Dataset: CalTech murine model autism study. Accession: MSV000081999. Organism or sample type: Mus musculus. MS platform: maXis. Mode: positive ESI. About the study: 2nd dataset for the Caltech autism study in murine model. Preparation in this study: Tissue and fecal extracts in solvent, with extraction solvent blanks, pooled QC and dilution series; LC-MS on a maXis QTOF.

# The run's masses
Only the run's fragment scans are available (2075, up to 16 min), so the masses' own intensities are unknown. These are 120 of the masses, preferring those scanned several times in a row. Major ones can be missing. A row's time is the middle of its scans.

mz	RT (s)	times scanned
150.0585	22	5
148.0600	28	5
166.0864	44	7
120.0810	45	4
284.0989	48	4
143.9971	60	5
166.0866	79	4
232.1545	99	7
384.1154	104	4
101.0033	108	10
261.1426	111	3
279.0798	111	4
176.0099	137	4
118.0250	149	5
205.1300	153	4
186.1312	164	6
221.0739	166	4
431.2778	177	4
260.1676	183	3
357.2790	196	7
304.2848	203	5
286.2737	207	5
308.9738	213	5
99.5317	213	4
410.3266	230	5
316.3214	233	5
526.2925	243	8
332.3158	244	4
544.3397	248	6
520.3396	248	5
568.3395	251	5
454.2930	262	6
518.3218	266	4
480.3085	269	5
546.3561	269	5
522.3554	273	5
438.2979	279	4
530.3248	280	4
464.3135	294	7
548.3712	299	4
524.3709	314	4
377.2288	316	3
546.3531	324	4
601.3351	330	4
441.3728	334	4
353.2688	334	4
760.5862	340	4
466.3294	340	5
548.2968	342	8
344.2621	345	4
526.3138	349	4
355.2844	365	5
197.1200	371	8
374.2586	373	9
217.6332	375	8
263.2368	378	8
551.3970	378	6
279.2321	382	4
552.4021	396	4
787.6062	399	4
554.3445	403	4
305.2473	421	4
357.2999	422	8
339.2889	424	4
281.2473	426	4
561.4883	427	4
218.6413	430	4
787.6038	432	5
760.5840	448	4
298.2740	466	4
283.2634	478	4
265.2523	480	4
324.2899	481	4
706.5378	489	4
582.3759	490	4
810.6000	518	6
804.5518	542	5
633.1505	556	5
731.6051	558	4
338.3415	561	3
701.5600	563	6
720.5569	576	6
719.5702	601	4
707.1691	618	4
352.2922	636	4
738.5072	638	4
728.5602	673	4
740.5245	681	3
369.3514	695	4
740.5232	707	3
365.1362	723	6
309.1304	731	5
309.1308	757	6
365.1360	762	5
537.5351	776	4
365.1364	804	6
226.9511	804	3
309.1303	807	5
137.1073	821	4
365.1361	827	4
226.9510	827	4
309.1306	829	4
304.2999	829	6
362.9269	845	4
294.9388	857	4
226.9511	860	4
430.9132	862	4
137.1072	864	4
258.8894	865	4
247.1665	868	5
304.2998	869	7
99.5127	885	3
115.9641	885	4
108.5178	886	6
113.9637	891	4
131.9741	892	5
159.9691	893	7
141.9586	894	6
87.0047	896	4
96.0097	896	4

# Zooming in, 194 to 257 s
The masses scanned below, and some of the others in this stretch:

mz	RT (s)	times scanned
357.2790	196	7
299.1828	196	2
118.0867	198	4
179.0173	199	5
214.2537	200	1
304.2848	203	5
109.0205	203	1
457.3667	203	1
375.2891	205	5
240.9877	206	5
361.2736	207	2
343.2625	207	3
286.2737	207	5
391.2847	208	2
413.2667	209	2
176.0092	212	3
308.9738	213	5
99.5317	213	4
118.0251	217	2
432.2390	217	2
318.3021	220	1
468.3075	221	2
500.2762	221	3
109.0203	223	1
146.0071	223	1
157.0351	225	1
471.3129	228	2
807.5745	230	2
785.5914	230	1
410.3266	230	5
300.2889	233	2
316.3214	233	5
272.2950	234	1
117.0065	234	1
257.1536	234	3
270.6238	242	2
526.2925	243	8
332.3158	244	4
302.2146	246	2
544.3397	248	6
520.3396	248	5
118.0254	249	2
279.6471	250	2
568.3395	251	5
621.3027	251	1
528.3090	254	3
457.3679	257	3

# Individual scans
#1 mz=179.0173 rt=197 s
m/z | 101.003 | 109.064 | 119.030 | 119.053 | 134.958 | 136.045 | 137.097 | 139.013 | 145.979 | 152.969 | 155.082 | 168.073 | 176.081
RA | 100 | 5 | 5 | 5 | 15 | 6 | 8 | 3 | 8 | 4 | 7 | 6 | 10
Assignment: Best ion formula, uncertain: C4H12NaO2S2+. A better scan would help confirm this.
Assigned peaks:
  101.003: C2H6NaOS+ (loss of C2H6OS)

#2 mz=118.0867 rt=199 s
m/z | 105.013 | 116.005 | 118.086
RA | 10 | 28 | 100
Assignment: Best ion formula, uncertain: C5H12NO2+. A better scan would help confirm this.

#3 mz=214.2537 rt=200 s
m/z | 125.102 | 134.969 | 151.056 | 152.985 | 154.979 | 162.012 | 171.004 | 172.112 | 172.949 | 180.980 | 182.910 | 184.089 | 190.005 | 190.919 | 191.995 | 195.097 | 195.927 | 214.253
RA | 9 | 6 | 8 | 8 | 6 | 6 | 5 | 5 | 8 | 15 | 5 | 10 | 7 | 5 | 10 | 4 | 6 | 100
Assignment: Best ion formula, uncertain: C14H32N+. A better scan would help confirm this.

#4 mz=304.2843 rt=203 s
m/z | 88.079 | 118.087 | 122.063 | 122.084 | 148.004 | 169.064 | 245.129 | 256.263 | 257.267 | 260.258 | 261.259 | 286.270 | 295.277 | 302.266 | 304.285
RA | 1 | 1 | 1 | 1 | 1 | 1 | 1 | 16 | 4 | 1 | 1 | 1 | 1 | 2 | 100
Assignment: Best ion formula, uncertain: C17H38NO3+. A better scan would help confirm this.
Assigned peaks:
  304.285: C17H38NO3+ precursor
  256.263: C16H34NO+ (loss of CH4O2)
  118.087: C5H12NO2+

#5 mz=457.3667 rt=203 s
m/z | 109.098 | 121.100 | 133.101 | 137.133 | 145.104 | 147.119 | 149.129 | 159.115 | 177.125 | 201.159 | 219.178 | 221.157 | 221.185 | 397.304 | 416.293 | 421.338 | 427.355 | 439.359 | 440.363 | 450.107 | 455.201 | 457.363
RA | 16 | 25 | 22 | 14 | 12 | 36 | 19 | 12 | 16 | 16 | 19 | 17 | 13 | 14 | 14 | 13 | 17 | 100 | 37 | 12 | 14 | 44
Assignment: Ion formula C30H49O3+; adduct and structure open.

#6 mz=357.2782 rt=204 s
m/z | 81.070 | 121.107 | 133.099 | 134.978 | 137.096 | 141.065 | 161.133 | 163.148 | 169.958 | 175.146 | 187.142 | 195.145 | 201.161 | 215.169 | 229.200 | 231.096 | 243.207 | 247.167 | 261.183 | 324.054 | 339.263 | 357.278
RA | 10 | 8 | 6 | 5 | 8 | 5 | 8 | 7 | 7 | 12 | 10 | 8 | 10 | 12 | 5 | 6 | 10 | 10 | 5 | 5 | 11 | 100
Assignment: Best ion formula, uncertain: C24H37O2+.

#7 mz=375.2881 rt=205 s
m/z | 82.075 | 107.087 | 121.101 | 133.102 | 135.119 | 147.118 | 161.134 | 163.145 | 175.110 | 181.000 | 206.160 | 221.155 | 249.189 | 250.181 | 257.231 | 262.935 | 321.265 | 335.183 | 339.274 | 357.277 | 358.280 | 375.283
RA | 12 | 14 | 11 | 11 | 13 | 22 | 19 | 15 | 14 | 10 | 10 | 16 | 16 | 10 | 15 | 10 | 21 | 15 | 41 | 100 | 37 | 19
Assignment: Best ion formula, uncertain: C24H39O3+.

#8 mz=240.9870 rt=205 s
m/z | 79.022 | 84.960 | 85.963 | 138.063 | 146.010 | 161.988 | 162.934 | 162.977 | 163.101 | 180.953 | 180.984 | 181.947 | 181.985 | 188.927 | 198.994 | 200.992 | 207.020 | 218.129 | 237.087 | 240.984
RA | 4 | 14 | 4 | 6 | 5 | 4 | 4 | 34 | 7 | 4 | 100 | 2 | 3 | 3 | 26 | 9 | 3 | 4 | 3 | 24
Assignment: Likely inorganic or metal-containing ion.

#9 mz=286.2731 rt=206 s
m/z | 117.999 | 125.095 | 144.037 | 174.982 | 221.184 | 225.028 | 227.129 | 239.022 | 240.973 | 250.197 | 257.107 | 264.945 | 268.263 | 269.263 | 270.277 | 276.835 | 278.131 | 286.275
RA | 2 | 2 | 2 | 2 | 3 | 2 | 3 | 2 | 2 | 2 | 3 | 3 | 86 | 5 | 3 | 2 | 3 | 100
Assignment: C17H36NO2+; most likely C17H35NO2 as [M+H]+. No structure assigned. A better scan would help confirm this.
Assigned peaks:
  286.275: C17H36NO2+ precursor
  268.263: C17H34NO+ (loss of H2O)

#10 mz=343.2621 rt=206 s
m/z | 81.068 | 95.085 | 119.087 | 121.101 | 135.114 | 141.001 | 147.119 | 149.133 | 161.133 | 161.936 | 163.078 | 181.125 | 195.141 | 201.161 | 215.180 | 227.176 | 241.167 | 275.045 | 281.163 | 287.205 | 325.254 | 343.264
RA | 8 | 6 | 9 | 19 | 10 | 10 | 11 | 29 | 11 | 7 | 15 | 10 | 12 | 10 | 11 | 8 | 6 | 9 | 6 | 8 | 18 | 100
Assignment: Ion formula C23H35O2+; adduct and structure open. A better scan would help confirm this.

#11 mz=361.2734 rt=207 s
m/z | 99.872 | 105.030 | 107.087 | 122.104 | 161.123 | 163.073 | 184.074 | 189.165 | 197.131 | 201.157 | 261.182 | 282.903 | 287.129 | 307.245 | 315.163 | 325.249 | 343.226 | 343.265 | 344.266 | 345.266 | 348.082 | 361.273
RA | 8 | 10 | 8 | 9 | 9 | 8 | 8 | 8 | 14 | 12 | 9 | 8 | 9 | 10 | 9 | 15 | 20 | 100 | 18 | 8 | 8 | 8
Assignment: Ion formula C23H37O3+; adduct and structure open.

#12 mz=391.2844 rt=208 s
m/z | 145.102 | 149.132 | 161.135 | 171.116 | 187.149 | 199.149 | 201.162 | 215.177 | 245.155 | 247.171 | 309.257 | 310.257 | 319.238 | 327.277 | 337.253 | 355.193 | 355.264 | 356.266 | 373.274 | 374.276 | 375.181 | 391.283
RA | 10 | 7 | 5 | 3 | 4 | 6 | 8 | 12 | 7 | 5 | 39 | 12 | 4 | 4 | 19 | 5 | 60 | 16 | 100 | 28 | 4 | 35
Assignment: [M+H]+ of C24H38O4; probably 12-Ketolithocholic acid, CC(CCC(=O)O)C1CCC2C3CCC4CC(O)CCC4(C)C3CC(=O)C12C or a near isomer. Class: Steroids and steroid derivatives.
Structure candidates for C24H38O4 [M+H]+, most likely first:
  0.29 12-Ketolithocholic acid, CC(CCC(=O)O)C1CCC2C3CCC4CC(O)CCC4(C)C3CC(=O)C12C
  0.07 CC(CCC(=O)O)C1CCC2C3CCC4CCCCC4(C)C3C(=O)C(O)C12C
  0.04 3beta-Hydroxy-11-oxo-5beta-cholan-24-oic Acid, CC(CCC(=O)O)C1CCC2C3CCC4CC(O)CCC4(C)C3C(=O)CC12C
  0.04 3a,7k-chenodeoxy-cholic-acid, CC(CCC(=O)O)C1CCC2C3C(=O)CC4CC(O)CCC4(C)C3CCC12C
  0.04 7beta-Hydroxy-12-oxo-5beta-cholan-24-oic Acid, CC(CCC(=O)O)C1CCC2C3C(O)CC4CCCCC4(C)C3CC(=O)C12C
  0.52 none of these
Assigned peaks:
  391.283: C24H39O4+ precursor
  373.274: C24H37O3+ (loss of H2O)
  355.264: C24H35O2+ (loss of 2 H2O)
  337.253: C24H33O+ (loss of 3 H2O)
  309.257: C23H33+
  149.132: C11H17+
  145.102: C11H13+

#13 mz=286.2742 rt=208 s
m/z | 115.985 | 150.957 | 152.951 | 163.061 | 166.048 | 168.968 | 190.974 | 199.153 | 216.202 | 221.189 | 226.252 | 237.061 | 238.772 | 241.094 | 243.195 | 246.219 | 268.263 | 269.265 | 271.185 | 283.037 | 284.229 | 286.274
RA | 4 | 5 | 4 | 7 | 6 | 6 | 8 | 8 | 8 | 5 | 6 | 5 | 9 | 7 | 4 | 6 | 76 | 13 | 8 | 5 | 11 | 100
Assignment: Ion formula C17H36NO2+; adduct and structure open.
Structure candidates for C17H35NO2 [M+H]+, most likely first:
  0.11 3-dehydro-15-methylhexadecasphinganine, CC(C)CCCCCCCCCCCC(=O)C(N)CO
  0.89 none of these
Assigned peaks:
  286.274: C17H36NO2+ precursor
  268.263: C17H34NO+ (loss of H2O)
  226.252: C15H32N+ (loss of C2H4O2)

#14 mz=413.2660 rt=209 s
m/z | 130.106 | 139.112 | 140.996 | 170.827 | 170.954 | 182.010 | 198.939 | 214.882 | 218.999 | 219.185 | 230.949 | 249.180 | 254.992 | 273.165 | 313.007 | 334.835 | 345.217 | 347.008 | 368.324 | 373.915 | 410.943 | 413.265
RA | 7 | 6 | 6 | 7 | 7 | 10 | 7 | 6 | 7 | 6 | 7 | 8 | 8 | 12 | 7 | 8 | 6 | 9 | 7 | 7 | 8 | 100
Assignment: Elutes with scan 12, and the two masses fit one molecule, C24H38O4, as [M+H]+ there and [M+Na]+ here. The ion is then C24H38NaO4+.

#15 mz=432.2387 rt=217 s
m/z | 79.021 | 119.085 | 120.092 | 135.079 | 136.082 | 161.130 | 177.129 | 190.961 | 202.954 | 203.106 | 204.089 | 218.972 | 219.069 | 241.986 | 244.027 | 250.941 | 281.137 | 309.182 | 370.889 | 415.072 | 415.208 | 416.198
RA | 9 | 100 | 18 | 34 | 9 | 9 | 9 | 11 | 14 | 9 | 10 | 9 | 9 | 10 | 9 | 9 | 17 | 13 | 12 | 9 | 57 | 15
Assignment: Best ion formula, uncertain: C25H30N5O2+.
Assigned peaks:
  309.182: C19H23N3O+•
  204.089: C9H10N5O+
  203.106: C13H15O2+
  135.079: C7H9N3+•
  119.085: C9H11+

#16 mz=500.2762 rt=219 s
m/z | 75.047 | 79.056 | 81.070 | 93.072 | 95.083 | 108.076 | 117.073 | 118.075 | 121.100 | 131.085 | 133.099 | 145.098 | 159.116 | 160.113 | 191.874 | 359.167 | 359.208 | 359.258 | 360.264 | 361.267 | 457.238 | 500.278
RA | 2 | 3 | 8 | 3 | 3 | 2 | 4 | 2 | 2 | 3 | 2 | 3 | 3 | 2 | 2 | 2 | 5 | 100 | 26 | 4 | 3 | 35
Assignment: LPE 20:5, C25H42NO7P, [M+H]+; lysophosphatidylethanolamine by its class-specific fragments. Double-bond position and branching are not determined.
Assigned peaks:
  500.278: C25H43NO7P+ precursor
  359.258: C23H35O3+
  81.070: C6H9+

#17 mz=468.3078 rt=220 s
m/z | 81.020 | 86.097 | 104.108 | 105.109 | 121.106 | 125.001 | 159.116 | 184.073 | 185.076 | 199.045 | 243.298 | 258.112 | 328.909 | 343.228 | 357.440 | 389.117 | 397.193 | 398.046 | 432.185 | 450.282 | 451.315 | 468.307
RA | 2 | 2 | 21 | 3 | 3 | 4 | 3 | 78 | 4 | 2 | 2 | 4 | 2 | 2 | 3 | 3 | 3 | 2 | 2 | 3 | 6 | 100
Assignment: Lipid: LPC 14:0 (C22H46NO7P, [M+H]+). Branching and the place of the chain on the backbone are not determined.
Assigned peaks:
  468.307: C22H47NO7P+ precursor
  184.073: C5H15NO4P+
  104.108: C5H14NO+

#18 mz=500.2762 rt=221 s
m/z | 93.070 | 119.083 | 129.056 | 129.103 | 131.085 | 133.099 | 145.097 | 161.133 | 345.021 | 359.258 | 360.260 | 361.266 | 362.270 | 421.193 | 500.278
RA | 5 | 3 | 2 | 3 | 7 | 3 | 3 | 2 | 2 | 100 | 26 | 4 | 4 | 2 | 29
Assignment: Lipid: LPE 20:5 (C25H42NO7P, [M+H]+). The chain is known only by its carbons and double bonds.
Assigned peaks:
  500.278: C25H43NO7P+ precursor
  359.258: C23H35O3+
  131.085: C10H11+
  93.070: C7H9+

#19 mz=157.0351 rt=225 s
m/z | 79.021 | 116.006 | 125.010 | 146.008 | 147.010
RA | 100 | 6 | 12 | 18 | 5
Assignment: Best ion formula, uncertain: C4H13O2S2+.
Assigned peaks:
  79.021: C2H7OS+ (loss of C2H6OS)

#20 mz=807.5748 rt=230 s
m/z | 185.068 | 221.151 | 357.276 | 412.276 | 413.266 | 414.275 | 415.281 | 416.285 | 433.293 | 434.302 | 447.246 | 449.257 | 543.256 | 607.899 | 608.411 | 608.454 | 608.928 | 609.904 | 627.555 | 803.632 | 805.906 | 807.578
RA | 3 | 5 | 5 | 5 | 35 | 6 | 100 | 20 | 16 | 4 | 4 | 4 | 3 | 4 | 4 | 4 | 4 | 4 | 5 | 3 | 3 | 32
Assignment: Ion formula C48H80NaO8+; adduct and structure open. Class: Steroids and steroid derivatives.
Assigned peaks:
  807.578: C48H80NaO8+ precursor
  627.555: C38H75O6+
  415.281: C24H40NaO4+
  413.266: C24H38NaO4+
  357.276: C22H38NaO2+
  221.151: C12H22NaO2+

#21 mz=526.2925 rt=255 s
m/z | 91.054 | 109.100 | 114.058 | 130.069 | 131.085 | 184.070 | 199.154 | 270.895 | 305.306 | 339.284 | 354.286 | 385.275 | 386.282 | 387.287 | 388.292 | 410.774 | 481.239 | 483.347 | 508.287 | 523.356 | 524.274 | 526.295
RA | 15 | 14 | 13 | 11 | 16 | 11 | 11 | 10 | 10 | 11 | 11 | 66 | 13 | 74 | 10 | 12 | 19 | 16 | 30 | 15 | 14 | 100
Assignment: Best ion formula, uncertain: C27H45NO7P+.

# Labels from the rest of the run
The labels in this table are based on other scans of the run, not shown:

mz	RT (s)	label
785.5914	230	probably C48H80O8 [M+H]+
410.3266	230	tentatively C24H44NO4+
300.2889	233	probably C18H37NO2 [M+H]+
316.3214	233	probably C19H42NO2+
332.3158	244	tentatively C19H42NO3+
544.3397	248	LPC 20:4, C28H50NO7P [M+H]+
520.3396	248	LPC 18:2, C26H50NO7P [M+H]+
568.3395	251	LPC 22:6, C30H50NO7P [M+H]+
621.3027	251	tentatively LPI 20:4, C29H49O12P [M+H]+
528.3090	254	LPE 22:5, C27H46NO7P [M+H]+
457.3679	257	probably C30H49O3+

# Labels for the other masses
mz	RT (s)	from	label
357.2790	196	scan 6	tentatively C24H37O2+
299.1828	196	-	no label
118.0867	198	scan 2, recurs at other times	tentatively C5H12NO2+ (perhaps background, or a peak's tail)
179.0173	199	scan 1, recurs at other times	tentatively C4H12NaO2S2+ (perhaps background, or a peak's tail)
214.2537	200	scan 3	tentatively C14H32N+
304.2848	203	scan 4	tentatively C17H38NO3+
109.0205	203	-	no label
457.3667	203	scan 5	probably C30H49O3+
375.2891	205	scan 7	tentatively C24H39O3+
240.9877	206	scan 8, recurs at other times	probably an inorganic or metal-containing ion (perhaps background, or a peak's tail)
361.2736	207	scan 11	probably C23H37O3+
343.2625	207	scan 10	probably C23H35O2+
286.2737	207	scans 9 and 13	probably C17H35NO2 [M+H]+
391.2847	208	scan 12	likely 12-Ketolithocholic acid or an isomer, C24H38O4 [M+H]+
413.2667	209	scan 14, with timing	probably [M+Na]+ of the molecule that gives 391.2847 (likely 12-Ketolithocholic acid or an isomer)
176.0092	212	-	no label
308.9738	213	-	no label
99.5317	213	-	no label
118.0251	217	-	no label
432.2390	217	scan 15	tentatively C25H30N5O2+
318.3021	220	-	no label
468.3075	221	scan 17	LPC 14:0, C22H46NO7P [M+H]+
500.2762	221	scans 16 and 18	LPE 20:5, C25H42NO7P [M+H]+
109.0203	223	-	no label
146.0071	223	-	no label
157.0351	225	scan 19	tentatively C4H13O2S2+
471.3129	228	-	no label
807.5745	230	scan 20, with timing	probably [M+Na]+ of the molecule that gives 785.5914 (C48H80O8)
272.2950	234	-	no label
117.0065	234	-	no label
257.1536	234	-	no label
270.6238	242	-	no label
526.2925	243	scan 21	tentatively C27H45NO7P+
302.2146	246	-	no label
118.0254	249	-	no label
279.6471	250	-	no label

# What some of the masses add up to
- At 208 s, 2 masses probably come from one molecule, likely 12-Ketolithocholic acid or an isomer (C24H38O4): 391.2847 [M+H]+ and 413.2667 [M+Na]+.
- At 230 s, 2 masses probably come from one molecule, C48H80O8: 785.5914 [M+H]+ and 807.5745 [M+Na]+.